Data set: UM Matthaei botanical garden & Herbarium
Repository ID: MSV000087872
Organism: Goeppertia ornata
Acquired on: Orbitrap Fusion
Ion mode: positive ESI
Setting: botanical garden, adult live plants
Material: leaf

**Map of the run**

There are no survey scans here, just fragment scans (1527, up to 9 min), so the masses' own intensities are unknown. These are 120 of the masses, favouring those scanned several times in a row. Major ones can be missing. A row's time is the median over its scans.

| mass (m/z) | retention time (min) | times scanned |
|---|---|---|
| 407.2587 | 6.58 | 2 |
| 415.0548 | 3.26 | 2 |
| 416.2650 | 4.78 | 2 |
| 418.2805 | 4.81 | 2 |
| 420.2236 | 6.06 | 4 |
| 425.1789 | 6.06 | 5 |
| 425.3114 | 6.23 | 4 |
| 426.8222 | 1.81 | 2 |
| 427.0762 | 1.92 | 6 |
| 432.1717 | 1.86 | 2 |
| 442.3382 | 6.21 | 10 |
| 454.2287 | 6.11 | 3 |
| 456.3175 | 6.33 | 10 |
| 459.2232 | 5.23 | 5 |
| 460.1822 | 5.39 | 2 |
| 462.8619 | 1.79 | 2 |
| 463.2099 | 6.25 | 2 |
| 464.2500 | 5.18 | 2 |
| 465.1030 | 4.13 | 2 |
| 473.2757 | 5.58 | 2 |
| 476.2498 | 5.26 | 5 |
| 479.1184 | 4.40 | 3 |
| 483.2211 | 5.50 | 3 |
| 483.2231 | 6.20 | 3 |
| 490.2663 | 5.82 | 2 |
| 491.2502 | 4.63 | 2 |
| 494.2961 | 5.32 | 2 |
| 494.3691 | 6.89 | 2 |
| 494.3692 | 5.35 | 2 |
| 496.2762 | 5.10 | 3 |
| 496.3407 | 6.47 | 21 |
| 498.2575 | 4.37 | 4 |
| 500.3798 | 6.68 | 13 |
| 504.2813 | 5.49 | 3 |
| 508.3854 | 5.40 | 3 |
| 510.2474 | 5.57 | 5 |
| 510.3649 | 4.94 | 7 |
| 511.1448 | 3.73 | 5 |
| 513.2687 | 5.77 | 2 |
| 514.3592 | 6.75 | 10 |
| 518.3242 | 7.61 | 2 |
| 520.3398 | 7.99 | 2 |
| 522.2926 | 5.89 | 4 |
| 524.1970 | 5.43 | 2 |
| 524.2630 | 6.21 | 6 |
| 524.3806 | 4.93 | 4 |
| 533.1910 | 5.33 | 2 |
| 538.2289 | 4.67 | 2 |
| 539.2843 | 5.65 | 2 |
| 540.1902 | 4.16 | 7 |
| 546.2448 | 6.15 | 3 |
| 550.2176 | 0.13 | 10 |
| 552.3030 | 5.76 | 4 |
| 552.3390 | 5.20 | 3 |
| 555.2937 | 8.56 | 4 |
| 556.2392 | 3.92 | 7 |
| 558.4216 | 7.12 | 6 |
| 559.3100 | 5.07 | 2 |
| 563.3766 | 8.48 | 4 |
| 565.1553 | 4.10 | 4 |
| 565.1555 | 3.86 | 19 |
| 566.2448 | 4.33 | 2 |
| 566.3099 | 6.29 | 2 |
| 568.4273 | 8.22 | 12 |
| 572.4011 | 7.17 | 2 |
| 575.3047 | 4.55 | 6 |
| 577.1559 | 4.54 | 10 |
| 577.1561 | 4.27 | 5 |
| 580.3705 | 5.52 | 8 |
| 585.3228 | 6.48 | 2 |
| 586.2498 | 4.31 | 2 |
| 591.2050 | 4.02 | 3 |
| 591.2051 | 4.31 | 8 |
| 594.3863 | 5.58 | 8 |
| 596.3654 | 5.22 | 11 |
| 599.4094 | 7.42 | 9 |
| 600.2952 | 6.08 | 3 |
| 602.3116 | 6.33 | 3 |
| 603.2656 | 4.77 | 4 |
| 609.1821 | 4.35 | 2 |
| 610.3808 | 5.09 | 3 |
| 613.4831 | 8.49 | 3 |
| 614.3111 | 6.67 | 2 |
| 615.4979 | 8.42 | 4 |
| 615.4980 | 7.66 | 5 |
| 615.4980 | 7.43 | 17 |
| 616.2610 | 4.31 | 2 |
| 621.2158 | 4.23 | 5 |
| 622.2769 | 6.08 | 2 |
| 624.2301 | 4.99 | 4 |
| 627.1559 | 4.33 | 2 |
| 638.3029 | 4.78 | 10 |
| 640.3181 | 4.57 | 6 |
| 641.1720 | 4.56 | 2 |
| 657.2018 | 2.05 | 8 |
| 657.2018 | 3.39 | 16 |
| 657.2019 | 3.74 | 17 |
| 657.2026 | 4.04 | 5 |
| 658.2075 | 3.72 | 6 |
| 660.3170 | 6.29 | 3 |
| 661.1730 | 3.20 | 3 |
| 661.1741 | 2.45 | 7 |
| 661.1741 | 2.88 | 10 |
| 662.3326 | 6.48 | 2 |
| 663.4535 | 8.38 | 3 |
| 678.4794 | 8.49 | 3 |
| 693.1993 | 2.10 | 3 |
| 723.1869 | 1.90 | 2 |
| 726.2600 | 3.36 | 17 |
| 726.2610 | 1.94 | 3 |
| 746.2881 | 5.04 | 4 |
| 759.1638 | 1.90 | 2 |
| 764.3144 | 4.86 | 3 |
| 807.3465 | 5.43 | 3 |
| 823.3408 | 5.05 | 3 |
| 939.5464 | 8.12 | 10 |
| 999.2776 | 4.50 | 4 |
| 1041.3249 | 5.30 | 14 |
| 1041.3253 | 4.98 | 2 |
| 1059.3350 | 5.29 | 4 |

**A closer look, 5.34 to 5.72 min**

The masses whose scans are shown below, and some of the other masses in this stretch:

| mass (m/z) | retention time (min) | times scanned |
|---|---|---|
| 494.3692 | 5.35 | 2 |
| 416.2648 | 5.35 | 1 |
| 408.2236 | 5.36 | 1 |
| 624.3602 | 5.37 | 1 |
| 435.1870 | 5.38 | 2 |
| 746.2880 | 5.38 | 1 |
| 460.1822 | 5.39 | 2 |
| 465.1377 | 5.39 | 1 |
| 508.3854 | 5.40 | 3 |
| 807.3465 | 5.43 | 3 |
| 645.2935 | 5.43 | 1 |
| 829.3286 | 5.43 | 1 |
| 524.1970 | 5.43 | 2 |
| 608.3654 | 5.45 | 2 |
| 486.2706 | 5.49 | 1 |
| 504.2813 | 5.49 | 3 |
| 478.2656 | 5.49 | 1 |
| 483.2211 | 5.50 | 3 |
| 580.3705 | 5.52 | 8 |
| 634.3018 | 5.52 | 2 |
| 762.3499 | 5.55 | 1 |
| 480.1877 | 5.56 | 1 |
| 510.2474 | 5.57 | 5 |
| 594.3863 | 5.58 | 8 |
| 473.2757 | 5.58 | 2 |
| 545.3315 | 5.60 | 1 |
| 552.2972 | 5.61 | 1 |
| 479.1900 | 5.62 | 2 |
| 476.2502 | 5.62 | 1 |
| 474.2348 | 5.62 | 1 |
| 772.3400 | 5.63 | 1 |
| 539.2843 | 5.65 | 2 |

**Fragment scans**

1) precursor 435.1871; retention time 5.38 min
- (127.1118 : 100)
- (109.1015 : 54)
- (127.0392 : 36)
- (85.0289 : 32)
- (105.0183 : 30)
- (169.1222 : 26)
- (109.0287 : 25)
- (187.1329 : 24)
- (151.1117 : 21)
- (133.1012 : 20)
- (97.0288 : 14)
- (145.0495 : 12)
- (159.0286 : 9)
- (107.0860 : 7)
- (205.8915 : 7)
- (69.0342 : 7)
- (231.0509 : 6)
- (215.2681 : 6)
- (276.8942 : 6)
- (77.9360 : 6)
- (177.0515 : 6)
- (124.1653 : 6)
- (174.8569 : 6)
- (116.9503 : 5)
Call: Composition C19H31O11+; not identified further. (p = 0.93).
Annotated peaks:
  69.0342 = C4H5O+
  85.0289 = C4H5O2+
  97.0288 = C5H5O2+
  105.0183 = C3H5O4+
  107.0860 = C8H11+
  109.0287 = C6H5O2+
  109.1015 = C8H13+
  127.0392 = C6H7O3+
  127.1118 = C8H15O+
  133.1012 = C10H13+
  145.0495 = C6H9O4+
  151.1117 = C10H15O+
  159.0286 = C6H7O5+
  169.1222 = C10H17O2+
  187.1329 = C10H19O3+
  231.0509 = C9H11O7+

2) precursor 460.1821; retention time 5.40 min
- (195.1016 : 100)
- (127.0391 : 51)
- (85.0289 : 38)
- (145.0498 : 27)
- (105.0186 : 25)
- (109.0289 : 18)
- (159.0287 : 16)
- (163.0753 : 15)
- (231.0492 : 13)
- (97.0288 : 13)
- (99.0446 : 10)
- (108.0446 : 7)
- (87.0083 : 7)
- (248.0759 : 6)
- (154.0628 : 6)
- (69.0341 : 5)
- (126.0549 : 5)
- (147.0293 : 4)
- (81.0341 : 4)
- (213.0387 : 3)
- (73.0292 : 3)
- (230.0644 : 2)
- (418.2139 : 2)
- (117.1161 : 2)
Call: Ion C20H30NO11+, likely [M+NH4]+ of C20H26O11; structure open. (p = 0.99).
Possible structures for C20H26O11 [M+NH4]+ (probability):
  11% C=CCc1cc(OC)c(OC2OC(COC(=O)CC(=O)O)C(O)C(O)C2O)c(OC)c1 (in silico)
  89% not listed
Annotated peaks:
  69.0341 = C4H5O+
  85.0289 = C4H5O2+
  87.0083 = C3H3O3+
  97.0288 = C5H5O2+
  99.0446 = C5H7O2+
  105.0186 = C3H5O4+
  109.0289 = C6H5O2+
  127.0391 = C6H7O3+
  145.0498 = C6H9O4+
  159.0287 = C6H7O5+
  163.0753 = C10H11O2+
  195.1016 = C11H15O3+
  248.0759 = C9H14NO7+

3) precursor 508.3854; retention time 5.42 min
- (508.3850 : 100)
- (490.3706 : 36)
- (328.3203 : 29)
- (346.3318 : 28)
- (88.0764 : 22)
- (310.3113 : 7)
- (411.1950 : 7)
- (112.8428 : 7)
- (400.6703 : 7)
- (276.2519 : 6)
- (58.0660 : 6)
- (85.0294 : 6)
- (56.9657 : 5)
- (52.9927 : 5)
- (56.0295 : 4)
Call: Ion formula probably C26H54NO8+. A better scan would help confirm this. (p = 0.73).
Annotated peaks:
  58.0660 = C3H8N+
  85.0294 = C4H5O2+
  88.0764 = C4H10NO+
  310.3113 = C20H40NO+ (C6H14O7 lost)
  328.3203 = C20H42NO2+ (C6H12O6 lost)
  346.3318 = C20H44NO3+ (C6H10O5 lost)
  508.3850 = C26H54NO8+ precursor

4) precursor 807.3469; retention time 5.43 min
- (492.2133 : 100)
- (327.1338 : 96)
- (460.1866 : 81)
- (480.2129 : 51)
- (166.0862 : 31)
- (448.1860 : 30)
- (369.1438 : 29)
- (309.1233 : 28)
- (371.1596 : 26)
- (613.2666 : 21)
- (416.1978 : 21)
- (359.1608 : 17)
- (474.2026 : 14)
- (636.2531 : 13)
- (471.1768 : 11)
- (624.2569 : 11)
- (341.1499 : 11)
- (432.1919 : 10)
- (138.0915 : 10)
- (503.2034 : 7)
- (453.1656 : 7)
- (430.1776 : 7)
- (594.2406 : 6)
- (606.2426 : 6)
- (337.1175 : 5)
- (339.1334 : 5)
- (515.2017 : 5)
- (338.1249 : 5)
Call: Tentatively C=CC1=C(C)C(Cc2[nH]c(C3c4[nH]c(Cc5[nH]c(C=O)c(C)c5CCOC5OC(CO)C(O)C(O)C5O)c(C)c4C(=O)C3C(=O)OC)c(CCC(=O)O)c2C)NC1=O or a related isomer (C41H50N4O13, [M+H]+). (p = 0.58).
Annotated peaks:
  138.0915 = C8H12NO+
  166.0862 = C9H12NO2+
  309.1233 = C18H17N2O3+
  327.1338 = C18H19N2O4+
  338.1249 = C16H20NO7+
  339.1334 = C19H19N2O4+
  341.1499 = C19H21N2O4+
  359.1608 = C19H23N2O5+
  369.1438 = C20H21N2O5+
  371.1596 = C20H23N2O5+
  416.1978 = C25H26N3O3+
  430.1776 = C25H24N3O4+
  432.1919 = C25H26N3O4+
  448.1860 = C25H26N3O5+
  453.1656 = C24H25N2O7+
  460.1866 = C26H26N3O5+
  471.1768 = C24H27N2O8+
  474.2026 = C27H28N3O5+
  480.2129 = C26H30N3O6+
  492.2133 = C27H30N3O6+
  503.2034 = C25H31N2O9+
  515.2017 = C26H31N2O9+
  624.2569 = C32H38N3O10+ (C9H13NO3 lost)
  636.2531 = C30H40N2O13+•

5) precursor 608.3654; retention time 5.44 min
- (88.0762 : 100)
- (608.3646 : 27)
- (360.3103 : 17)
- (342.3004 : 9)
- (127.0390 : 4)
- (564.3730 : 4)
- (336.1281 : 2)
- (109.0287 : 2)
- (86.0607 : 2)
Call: Ion formula probably C29H54NO12+. Another ion of the same compound would help confirm this. (p = 0.52).
Annotated peaks:
  88.0762 = C4H10NO+
  342.3004 = C20H40NO3+
  360.3103 = C20H42NO4+
  608.3646 = C29H54NO12+ precursor

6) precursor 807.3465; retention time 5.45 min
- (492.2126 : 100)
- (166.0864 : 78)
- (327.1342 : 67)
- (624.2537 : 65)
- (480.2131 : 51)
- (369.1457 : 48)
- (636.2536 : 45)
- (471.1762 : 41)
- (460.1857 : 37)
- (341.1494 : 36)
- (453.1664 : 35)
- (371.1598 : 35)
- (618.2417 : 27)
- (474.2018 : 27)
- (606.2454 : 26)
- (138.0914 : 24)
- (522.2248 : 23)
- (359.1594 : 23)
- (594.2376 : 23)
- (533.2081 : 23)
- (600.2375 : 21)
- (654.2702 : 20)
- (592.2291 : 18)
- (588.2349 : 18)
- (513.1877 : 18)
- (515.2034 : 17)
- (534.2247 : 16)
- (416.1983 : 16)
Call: Tentatively C=CC1=C(C)C(Cc2[nH]c(C3c4[nH]c(Cc5[nH]c(C=O)c(C)c5CCOC5OC(CO)C(O)C(O)C5O)c(C)c4C(=O)C3C(=O)OC)c(CCC(=O)O)c2C)NC1=O or a related isomer (C41H50N4O13, [M+H]+). (p = 0.51).
Possible structures for C41H50N4O13 [M+H]+ (probability):
  30% C=CC1=C(C)C(Cc2[nH]c(C3c4[nH]c(Cc5[nH]c(C=O)c(C)c5CCOC5OC(CO)C(O)C(O)C5O)c(C)c4C(=O)C3C(=O)OC)c(CCC(=O)O)c2C)NC1=O
  70% not listed
Annotated peaks:
  138.0914 = C8H12NO+
  166.0864 = C9H12NO2+
  327.1342 = C18H19N2O4+
  341.1494 = C19H21N2O4+
  359.1594 = C19H23N2O5+
  369.1457 = C20H21N2O5+
  371.1598 = C20H23N2O5+
  416.1983 = C25H26N3O3+
  453.1664 = C24H25N2O7+
  460.1857 = C26H26N3O5+
  471.1762 = C24H27N2O8+
  474.2018 = C27H28N3O5+
  480.2131 = C26H30N3O6+
  492.2126 = C27H30N3O6+
  513.1877 = C26H29N2O9+
  515.2034 = C26H31N2O9+
  522.2248 = C28H32N3O7+
  533.2081 = C21H33N4O12+
  534.2247 = C29H32N3O7+
  588.2349 = C32H34N3O8+
  592.2291 = C31H34N3O9+
  594.2376 = C35H34N2O7+•
  600.2375 = C38H34NO6+
  606.2454 = C32H36N3O9+
  618.2417 = C30H38N2O12+•
  624.2537 = C29H40N2O13+•
  636.2536 = C30H40N2O13+•
  654.2702 = C38H40NO9+ (C3H11N3O4 lost)

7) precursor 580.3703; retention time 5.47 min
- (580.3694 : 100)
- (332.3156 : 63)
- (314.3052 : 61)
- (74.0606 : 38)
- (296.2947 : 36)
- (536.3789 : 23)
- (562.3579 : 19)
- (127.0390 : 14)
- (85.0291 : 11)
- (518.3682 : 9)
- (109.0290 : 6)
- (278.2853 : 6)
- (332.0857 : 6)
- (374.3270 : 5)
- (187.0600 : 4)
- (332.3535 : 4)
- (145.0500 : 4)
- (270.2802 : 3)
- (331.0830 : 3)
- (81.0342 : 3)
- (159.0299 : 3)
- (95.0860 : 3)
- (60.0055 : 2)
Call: Formula C28H53NO11 ([M+H]+), rings plus double bonds: 3. No structure assigned.
Annotated peaks:
  74.0606 = C3H8NO+
  81.0342 = C5H5O+
  85.0291 = C4H5O2+
  95.0860 = C7H11+
  109.0290 = C6H5O2+
  127.0390 = C6H7O3+
  145.0500 = C6H9O4+
  159.0299 = C6H7O5+
  187.0600 = C8H11O5+
  270.2802 = C17H36NO+
  278.2853 = C19H36N+
  296.2947 = C19H38NO+
  314.3052 = C19H40NO2+
  332.3156 = C19H42NO3+
  374.3270 = C21H44NO4+
  518.3682 = C27H52NO8+ (CH2O3 lost)
  536.3789 = C27H54NO9+ (CO2 lost)
  562.3579 = C28H52NO10+ (H2O lost)
  580.3694 = C28H54NO11+ precursor

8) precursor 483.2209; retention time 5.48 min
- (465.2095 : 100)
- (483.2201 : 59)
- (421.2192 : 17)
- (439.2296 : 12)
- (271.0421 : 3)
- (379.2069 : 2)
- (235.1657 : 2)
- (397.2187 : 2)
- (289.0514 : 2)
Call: Ion C22H36NaO10+, likely [M+Na]+ of C22H36O10; structure open. (p = 0.94).
Annotated peaks:
  421.2192 = C21H34NaO7+ (CH2O3 lost)
  439.2296 = C21H36NaO8+ (CO2 lost)
  465.2095 = C22H34NaO9+ (H2O lost)
  483.2201 = C22H36NaO10+ precursor

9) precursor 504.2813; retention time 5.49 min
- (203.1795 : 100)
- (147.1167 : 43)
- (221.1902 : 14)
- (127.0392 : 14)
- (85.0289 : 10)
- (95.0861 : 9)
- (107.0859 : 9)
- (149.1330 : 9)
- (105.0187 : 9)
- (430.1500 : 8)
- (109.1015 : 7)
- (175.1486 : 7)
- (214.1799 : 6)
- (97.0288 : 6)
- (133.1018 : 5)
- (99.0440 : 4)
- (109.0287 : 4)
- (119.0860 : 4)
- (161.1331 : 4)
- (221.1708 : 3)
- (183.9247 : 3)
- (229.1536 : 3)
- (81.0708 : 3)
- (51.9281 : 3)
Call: Ion C24H42NO10+, likely [M+NH4]+ of C24H38O10; structure open. (p = 0.94).
Annotated peaks:
  85.0289 = C4H5O2+
  95.0861 = C7H11+
  97.0288 = C5H5O2+
  99.0440 = C5H7O2+
  105.0187 = C3H5O4+
  107.0859 = C8H11+
  109.0287 = C6H5O2+
  109.1015 = C8H13+
  119.0860 = C9H11+
  127.0392 = C6H7O3+
  133.1018 = C10H13+
  147.1167 = C11H15+
  149.1330 = C11H17+
  175.1486 = C13H19+
  203.1795 = C15H23+
  214.1799 = C12H24NO2+
  221.1902 = C15H25O+

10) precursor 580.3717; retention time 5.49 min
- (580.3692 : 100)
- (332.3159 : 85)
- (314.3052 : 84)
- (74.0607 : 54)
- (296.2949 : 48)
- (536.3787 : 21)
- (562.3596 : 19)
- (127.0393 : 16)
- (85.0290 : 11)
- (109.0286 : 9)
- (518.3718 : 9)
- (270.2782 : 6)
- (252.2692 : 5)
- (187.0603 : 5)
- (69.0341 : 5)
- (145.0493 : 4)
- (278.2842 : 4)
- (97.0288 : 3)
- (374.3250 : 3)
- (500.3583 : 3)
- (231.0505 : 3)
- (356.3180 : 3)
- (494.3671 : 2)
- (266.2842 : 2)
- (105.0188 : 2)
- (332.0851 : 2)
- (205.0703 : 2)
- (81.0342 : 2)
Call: Small ions: 127.0393 C6H7O3+, 109.0286 C6H5O2+, 85.0290 C4H5O2+, 74.0607 C3H8NO+, 69.0341 C4H5O+. No formula scored well. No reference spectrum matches.

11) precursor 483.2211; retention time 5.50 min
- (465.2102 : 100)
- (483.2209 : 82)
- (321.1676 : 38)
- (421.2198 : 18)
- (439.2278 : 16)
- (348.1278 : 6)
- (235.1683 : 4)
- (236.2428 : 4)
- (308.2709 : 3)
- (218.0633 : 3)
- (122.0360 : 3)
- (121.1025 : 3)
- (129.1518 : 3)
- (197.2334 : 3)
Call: Ion C22H36NaO10+, likely [M+Na]+ of C22H36O10; structure open. (p = 0.89).
Annotated peaks:
  321.1676 = C16H26NaO5+ (C6H10O5 lost)
  421.2198 = C21H34NaO7+ (CH2O3 lost)
  465.2102 = C22H34NaO9+ (H2O lost)
  483.2209 = C22H36NaO10+ precursor

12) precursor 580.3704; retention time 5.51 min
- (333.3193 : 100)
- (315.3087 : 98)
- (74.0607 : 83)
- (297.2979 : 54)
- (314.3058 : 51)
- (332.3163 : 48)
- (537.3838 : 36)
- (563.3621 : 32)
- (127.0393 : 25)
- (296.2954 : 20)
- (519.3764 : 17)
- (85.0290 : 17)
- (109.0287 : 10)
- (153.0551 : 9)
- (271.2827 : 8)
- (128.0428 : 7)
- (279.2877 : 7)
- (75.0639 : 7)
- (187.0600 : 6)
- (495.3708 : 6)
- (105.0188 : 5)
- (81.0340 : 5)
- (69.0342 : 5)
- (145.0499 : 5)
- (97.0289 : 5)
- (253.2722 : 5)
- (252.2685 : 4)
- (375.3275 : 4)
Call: Small ions: 153.0551 C8H9O3+, 127.0393 C6H7O3+, 109.0287 C6H5O2+, 105.0188 C3H5O4+, 85.0290 C4H5O2+, 81.0340 C5H5O+, 74.0607 C3H8NO+. No formula scored well. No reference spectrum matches.

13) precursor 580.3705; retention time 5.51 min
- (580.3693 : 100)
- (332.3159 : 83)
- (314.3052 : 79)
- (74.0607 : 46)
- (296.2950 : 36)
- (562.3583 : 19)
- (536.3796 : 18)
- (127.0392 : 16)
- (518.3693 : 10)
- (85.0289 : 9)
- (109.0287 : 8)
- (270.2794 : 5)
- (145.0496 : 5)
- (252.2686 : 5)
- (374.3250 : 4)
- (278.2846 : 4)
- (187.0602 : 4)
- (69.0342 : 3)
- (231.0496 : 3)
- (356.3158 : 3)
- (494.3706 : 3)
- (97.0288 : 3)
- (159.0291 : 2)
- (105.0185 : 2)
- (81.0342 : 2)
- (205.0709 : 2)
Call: Ranked ion formulas (unconfirmed): C28H54NO11+, score 0.57. Top candidate: [M+H]+ of C28H53NO11. Under C28H54NO11+: assigned ions: 562.3583 C28H52NO10+, 536.3796 C27H54NO9+, 518.3693 C27H52NO8+, 332.3159 C19H42NO3+, 314.3052 C19H40NO2+, 296.2950 C19H38NO+, 278.2846 C19H36N+, 270.2794 C17H36NO+, 252.2686 C17H34N+, 187.0602 C8H11O5+, 145.0496 C6H9O4+, 127.0392 C6H7O3+, 109.0287 C6H5O2+, 85.0289 C4H5O2+, 74.0607 C3H8NO+. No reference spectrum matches.

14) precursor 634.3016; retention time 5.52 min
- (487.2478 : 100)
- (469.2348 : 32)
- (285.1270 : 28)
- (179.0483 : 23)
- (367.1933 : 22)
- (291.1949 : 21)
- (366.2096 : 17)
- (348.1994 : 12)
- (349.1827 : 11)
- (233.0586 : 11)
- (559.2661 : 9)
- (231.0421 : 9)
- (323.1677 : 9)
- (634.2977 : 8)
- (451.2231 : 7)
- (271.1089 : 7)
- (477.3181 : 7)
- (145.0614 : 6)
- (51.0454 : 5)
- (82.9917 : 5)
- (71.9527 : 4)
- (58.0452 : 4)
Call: Ion C28H48N3O11S+, likely [M+H]+ of C28H47N3O11S; structure open. (p = 0.78).
Annotated peaks:
  145.0614 = C5H9N2O3+
  179.0483 = C5H11N2O3S+
  323.1677 = C18H27O3S+
  348.1994 = C20H30NO2S+
  366.2096 = C20H32NO3S+
  451.2231 = C26H31N2O5+
  469.2348 = C26H33N2O6+
  477.3181 = C23H45N2O8+ (C5H3NO3S lost)
  487.2478 = C23H39N2O7S+ (C5H9NO4 lost)
  634.2977 = C28H48N3O11S+ precursor

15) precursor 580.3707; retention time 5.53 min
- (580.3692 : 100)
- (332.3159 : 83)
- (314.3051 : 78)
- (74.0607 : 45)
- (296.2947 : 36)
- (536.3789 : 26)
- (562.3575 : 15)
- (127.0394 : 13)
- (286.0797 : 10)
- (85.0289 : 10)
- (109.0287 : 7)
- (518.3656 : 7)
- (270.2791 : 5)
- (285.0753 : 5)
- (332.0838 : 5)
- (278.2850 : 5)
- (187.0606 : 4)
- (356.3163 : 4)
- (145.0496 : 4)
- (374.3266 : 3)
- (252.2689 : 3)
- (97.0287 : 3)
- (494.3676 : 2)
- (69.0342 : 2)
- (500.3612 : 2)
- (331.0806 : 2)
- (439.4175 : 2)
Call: Ranked ion formulas (unconfirmed): C28H54NO11+, score 0.69. Top candidate: [M+H]+ of C28H53NO11. Under C28H54NO11+: peaks explained: 562.3575 C28H52NO10+, 536.3789 C27H54NO9+, 374.3266 C21H44NO4+, 356.3163 C21H42NO3+, 332.3159 C19H42NO3+, 314.3051 C19H40NO2+, 296.2947 C19H38NO+, 285.0753 C16H13O5+, 278.2850 C19H36N+, 270.2791 C17H36NO+, 187.0606 C8H11O5+, 145.0496 C6H9O4+, 127.0394 C6H7O3+, 109.0287 C6H5O2+, 85.0289 C4H5O2+, 74.0607 C3H8NO+. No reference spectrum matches.

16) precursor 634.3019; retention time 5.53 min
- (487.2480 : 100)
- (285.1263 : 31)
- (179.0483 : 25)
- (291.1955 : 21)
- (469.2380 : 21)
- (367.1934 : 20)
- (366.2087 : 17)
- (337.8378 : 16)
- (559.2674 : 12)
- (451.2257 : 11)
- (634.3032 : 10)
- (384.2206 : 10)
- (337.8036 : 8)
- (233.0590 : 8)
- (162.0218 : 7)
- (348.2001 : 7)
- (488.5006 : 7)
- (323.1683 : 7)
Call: Ion C28H48N3O11S+, likely [M+H]+ of C28H47N3O11S; structure open. (p = 0.79).
Annotated peaks:
  162.0218 = C5H8NO3S+
  179.0483 = C5H11N2O3S+
  233.0590 = C8H13N2O4S+
  291.1955 = C18H27O3+
  323.1683 = C18H27O3S+
  348.2001 = C20H30NO2S+
  367.1934 = C20H31O4S+
  384.2206 = C20H34NO4S+
  451.2257 = C23H35N2O5S+ (C5H13NO6 lost)
  469.2380 = C23H37N2O6S+ (C5H11NO5 lost)
  487.2480 = C23H39N2O7S+ (C5H9NO4 lost)
  559.2674 = C26H43N2O9S+ (C2H5NO2 lost)
  634.3032 = C28H48N3O11S+ precursor

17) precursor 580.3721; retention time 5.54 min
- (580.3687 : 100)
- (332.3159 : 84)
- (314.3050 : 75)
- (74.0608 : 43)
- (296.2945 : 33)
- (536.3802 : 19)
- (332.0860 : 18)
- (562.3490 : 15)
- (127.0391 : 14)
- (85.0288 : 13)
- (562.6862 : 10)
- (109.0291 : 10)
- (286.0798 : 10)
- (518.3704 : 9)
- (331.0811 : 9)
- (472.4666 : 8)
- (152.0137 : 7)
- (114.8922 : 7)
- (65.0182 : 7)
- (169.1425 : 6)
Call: Small ions: 127.0391 C6H7O3+, 109.0291 C6H5O2+, 85.0288 C4H5O2+, 74.0608 C3H8NO+. No formula scored well. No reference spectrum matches.

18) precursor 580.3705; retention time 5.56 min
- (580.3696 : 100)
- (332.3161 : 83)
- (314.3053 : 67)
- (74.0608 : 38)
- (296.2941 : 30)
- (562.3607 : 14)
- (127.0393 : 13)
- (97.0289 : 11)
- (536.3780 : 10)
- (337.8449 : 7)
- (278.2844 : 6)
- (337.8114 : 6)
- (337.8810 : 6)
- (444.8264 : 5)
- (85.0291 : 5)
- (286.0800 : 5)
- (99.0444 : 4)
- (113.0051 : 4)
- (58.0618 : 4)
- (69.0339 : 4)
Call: Mass differences fit H2O to 562.3607. Small ions: 127.0393 C6H7O3+, 99.0444 C5H7O2+, 97.0289 C5H5O2+, 85.0291 C4H5O2+, 74.0608 C3H8NO+. No formula scored well. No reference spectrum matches.

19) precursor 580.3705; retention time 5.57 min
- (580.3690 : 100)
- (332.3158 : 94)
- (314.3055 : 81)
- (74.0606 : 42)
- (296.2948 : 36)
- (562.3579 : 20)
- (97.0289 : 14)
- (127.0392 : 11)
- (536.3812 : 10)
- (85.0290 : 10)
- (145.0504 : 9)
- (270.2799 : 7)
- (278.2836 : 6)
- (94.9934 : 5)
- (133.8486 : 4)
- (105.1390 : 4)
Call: Mass differences fit CO2 to 536.3812. Ranked ion formulas (unconfirmed): C28H54NO11+, score 0.64. Top candidate: [M+H]+ of C28H53NO11. Under C28H54NO11+: fragments: 562.3579 C28H52NO10+, 536.3812 C27H54NO9+, 332.3158 C19H42NO3+, 314.3055 C19H40NO2+, 296.2948 C19H38NO+, 270.2799 C17H36NO+, 145.0504 C6H9O4+, 127.0392 C6H7O3+, 97.0289 C5H5O2+, 85.0290 C4H5O2+, 74.0606 C3H8NO+. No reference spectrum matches.

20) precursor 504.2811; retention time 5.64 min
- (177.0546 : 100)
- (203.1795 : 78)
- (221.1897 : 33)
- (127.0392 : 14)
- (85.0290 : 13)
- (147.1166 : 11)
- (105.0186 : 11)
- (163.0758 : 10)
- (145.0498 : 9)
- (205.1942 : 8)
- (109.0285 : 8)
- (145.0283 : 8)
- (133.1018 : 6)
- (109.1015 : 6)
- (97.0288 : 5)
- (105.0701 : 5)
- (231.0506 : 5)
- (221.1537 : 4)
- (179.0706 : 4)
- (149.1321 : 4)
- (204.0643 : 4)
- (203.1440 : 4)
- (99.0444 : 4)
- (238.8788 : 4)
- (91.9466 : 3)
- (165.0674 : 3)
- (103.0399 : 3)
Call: Ion formula probably C24H42NO10+. (p = 0.70).
Annotated peaks:
  85.0290 = C4H5O2+
  97.0288 = C5H5O2+
  105.0186 = C3H5O4+
  105.0701 = C8H9+
  109.0285 = C6H5O2+
  109.1015 = C8H13+
  127.0392 = C6H7O3+
  133.1018 = C10H13+
  145.0283 = C9H5O2+
  145.0498 = C6H9O4+
  147.1166 = C11H15+
  149.1321 = C11H17+
  163.0758 = C10H11O2+
  177.0546 = C10H9O3+
  179.0706 = C10H11O3+
  203.1795 = C15H23+
  221.1537 = C14H21O2+
  221.1897 = C15H25O+
  231.0506 = C9H11O7+

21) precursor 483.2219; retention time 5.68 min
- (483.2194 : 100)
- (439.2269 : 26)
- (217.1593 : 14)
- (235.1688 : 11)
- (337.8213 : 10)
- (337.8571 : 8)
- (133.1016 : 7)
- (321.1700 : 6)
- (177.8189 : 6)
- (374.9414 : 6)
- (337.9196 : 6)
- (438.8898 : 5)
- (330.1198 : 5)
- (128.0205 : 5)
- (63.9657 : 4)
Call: Mass differences fit C6H10O5 to 321.1700. Small ions: 133.1016 C10H13+. No formula scored well. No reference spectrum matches.

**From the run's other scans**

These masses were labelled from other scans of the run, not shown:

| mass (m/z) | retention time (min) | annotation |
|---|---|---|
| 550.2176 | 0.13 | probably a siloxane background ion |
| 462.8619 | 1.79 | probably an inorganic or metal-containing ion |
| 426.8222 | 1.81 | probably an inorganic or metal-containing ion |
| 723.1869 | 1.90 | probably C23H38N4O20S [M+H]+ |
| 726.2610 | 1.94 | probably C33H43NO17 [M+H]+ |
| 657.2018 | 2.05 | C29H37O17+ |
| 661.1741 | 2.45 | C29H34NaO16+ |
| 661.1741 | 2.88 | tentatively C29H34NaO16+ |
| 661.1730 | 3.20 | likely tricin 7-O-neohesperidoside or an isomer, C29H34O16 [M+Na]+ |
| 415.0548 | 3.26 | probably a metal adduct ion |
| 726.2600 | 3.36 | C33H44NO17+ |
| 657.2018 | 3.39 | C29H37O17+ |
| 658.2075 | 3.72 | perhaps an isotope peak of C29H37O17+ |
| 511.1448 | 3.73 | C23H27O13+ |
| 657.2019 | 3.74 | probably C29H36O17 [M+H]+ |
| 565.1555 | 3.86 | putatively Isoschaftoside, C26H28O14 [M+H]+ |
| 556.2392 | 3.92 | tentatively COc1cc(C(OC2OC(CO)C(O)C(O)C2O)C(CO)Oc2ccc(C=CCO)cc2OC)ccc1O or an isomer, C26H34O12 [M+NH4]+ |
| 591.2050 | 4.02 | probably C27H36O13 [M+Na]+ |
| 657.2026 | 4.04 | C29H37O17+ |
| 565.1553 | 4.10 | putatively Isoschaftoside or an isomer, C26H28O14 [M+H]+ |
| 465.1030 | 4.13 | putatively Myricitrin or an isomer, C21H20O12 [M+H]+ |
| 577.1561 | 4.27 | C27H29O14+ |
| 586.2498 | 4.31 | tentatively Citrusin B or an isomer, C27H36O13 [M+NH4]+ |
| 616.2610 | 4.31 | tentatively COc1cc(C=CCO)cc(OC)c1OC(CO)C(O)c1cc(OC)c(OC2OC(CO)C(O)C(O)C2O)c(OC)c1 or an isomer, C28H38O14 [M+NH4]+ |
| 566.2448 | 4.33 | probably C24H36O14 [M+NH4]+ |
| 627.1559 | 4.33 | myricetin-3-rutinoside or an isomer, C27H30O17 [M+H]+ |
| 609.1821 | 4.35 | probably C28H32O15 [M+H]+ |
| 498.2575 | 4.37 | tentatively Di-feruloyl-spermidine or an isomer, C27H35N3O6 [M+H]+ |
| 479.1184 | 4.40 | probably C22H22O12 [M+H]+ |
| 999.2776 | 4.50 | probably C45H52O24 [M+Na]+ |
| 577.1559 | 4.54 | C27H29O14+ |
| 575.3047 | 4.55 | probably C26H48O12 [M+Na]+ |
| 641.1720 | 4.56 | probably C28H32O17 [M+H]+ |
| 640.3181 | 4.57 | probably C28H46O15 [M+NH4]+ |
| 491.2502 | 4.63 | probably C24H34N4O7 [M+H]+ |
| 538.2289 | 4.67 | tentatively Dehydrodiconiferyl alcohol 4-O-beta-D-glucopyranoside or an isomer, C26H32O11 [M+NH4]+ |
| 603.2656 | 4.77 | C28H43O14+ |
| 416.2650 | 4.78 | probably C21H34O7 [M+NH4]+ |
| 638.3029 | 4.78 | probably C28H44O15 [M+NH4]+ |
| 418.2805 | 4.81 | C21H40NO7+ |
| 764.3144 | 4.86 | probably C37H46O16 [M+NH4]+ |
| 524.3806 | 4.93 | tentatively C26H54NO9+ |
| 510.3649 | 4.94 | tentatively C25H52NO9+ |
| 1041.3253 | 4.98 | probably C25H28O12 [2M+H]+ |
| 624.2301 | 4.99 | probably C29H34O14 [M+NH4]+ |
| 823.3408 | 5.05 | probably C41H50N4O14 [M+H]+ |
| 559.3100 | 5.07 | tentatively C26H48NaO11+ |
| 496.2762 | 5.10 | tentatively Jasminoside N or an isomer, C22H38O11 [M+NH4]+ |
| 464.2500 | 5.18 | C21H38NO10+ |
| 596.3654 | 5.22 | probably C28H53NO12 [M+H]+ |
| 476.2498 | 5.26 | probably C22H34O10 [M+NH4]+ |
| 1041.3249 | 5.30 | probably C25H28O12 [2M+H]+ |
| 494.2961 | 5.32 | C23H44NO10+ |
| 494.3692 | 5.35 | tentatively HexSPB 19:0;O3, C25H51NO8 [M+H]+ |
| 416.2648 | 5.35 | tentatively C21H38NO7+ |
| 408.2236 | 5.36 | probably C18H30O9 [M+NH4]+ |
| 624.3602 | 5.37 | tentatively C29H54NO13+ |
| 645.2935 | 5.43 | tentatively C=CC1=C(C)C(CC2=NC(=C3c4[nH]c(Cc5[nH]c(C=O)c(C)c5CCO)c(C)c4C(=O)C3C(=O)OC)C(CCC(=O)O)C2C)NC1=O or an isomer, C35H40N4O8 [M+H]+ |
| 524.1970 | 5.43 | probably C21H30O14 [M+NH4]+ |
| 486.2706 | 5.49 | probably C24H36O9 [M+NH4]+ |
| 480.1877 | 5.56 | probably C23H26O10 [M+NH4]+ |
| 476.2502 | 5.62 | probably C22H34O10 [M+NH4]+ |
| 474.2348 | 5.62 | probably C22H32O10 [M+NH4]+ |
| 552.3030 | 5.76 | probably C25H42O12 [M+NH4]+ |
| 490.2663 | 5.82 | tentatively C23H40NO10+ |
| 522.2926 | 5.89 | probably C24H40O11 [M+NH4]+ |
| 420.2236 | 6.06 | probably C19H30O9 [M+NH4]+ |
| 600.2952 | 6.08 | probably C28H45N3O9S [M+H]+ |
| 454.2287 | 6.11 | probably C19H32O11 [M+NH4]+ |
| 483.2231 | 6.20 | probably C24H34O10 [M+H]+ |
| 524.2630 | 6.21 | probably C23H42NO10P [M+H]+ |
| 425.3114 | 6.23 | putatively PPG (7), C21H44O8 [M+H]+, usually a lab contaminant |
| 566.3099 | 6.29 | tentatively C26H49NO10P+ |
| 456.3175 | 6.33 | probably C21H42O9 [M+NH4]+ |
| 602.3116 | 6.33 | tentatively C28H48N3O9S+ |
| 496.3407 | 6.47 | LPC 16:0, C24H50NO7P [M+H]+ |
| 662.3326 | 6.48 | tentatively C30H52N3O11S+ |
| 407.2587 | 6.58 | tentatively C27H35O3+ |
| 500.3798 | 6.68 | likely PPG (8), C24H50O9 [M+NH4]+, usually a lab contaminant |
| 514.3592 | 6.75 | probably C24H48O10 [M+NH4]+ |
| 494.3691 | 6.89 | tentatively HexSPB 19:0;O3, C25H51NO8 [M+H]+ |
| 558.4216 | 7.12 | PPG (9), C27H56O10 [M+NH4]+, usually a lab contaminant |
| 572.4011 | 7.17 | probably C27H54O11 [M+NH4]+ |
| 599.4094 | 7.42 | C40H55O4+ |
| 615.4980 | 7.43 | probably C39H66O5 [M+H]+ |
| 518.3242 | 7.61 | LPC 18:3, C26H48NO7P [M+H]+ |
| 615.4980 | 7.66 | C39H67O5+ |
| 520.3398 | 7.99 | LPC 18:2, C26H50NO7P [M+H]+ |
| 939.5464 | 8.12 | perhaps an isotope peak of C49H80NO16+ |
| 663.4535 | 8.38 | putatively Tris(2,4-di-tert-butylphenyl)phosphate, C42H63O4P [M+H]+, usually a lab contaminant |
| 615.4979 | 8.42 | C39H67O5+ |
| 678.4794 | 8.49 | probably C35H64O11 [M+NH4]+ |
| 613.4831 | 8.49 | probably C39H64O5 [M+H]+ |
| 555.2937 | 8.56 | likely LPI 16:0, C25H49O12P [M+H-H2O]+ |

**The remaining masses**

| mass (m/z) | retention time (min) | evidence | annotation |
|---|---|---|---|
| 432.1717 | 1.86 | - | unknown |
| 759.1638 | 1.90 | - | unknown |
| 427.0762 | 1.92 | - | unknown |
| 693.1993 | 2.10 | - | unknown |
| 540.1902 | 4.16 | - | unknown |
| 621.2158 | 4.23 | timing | probably [M+Na]+ of the molecule that gives 616.2610 (C28H38O14) |
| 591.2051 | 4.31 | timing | probably [M+Na]+ of the molecule that gives 586.2498 (tentatively Citrusin B or an isomer) |
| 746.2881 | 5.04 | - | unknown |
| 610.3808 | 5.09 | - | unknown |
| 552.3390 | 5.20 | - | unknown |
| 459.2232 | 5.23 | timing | probably [M+H]+ of the molecule that gives 476.2498 (C22H34O10) |
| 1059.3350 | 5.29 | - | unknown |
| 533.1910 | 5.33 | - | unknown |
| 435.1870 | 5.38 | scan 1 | C19H31O11+ |
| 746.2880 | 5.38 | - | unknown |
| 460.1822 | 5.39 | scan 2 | probably C20H26O11 [M+NH4]+ |
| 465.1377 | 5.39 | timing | probably [M+Na]+ of the molecule that gives 460.1822 (C20H26O11) |
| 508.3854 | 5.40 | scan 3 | tentatively C26H54NO8+ |
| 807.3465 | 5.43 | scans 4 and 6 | tentatively C=CC1=C(C)C(Cc2[nH]c(C3c4[nH]c(Cc5[nH]c(C=O)c(C)c5CCOC5OC(CO)C(O)C(O)C5O)c(C)c4C(=O)C3C(=O)OC)c(CCC(=O)O)c2C)NC1=O or an isomer, C41H50N4O13 [M+H]+ |
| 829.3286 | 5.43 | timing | probably [M+Na]+ of the molecule that gives 807.3465 (C41H50N4O13) |
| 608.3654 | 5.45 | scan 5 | tentatively C29H54NO12+ |
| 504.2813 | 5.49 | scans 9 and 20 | probably C24H38O10 [M+NH4]+ |
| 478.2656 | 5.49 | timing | probably [M+NH4]+ of the molecule that gives 483.2211 (C22H36O10) |
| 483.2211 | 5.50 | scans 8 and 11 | probably C22H36O10 [M+Na]+ |
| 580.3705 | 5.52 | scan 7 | probably C28H53NO11 [M+H]+ |
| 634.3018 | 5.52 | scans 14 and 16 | probably C28H47N3O11S [M+H]+ |
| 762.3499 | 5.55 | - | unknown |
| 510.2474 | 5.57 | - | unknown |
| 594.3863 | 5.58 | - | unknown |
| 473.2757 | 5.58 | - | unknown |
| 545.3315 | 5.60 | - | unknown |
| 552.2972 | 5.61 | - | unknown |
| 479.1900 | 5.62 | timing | probably [M+Na]+ of the molecule that gives 474.2348 (C22H32O10) |
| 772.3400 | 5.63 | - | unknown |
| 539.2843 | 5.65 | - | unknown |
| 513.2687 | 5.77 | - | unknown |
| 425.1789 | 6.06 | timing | probably [M+Na]+ of the molecule that gives 420.2236 (C19H30O9) |
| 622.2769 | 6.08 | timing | probably [M+Na]+ of the molecule that gives 600.2952 (C28H45N3O9S) |
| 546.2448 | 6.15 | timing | probably [M+Na]+ of the molecule that gives 524.2630 (C23H42NO10P) |
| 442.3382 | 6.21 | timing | probably [M+NH4]+ of the molecule that gives 425.3114 (putatively PPG (7)), usually a lab contaminant |
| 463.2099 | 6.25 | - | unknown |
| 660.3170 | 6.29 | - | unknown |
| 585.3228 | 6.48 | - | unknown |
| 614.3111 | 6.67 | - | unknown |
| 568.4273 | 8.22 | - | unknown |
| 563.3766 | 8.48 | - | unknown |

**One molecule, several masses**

- At 4.31 min, 2 masses probably come from one molecule, tentatively Citrusin B or an isomer (C27H36O13): 586.2498 [M+NH4]+ and 591.2051 [M+Na]+.
- At 4.31 min, 2 masses probably come from one molecule, tentatively COc1cc(C=CCO)cc(OC)c1OC(CO)C(O)c1cc(OC)c(OC2OC(CO)C(O)C(O)C2O)c(OC)c1 or an isomer (C28H38O14): 616.2610 [M+NH4]+ and 621.2158 [M+Na]+.
- At 5.26 min, 2 masses probably come from one molecule, C22H34O10: 476.2498 [M+NH4]+ and 459.2232 [M+H]+.
- At 5.39 min, 2 masses probably come from one molecule, C20H26O11: 460.1822 [M+NH4]+ and 465.1377 [M+Na]+.
- At 5.43 min, 2 masses probably come from one molecule, tentatively C=CC1=C(C)C(Cc2[nH]c(C3c4[nH]c(Cc5[nH]c(C=O)c(C)c5CCOC5OC(CO)C(O)C(O)C5O)c(C)c4C(=O)C3C(=O)OC)c(CCC(=O)O)c2C)NC1=O or an isomer (C41H50N4O13): 807.3465 [M+H]+ and 829.3286 [M+Na]+.
- At 5.50 min, 2 masses probably come from one molecule, C22H36O10: 483.2211 [M+Na]+ and 478.2656 [M+NH4]+.
- At 5.62 min, 2 masses probably come from one molecule, C22H32O10: 474.2348 [M+NH4]+ and 479.1900 [M+Na]+.
- At 6.06 min, 2 masses probably come from one molecule, C19H30O9: 420.2236 [M+NH4]+ and 425.1789 [M+Na]+.
- At 6.08 min, 2 masses probably come from one molecule, C28H45N3O9S: 600.2952 [M+H]+ and 622.2769 [M+Na]+.
- At 6.21 min, 2 masses probably come from one molecule, C23H42NO10P: 524.2630 [M+H]+ and 546.2448 [M+Na]+.
- At 6.23 min, 2 masses probably come from one molecule, putatively PPG (7) (C21H44O8), usually a lab contaminant: 425.3114 [M+H]+ and 442.3382 [M+NH4]+.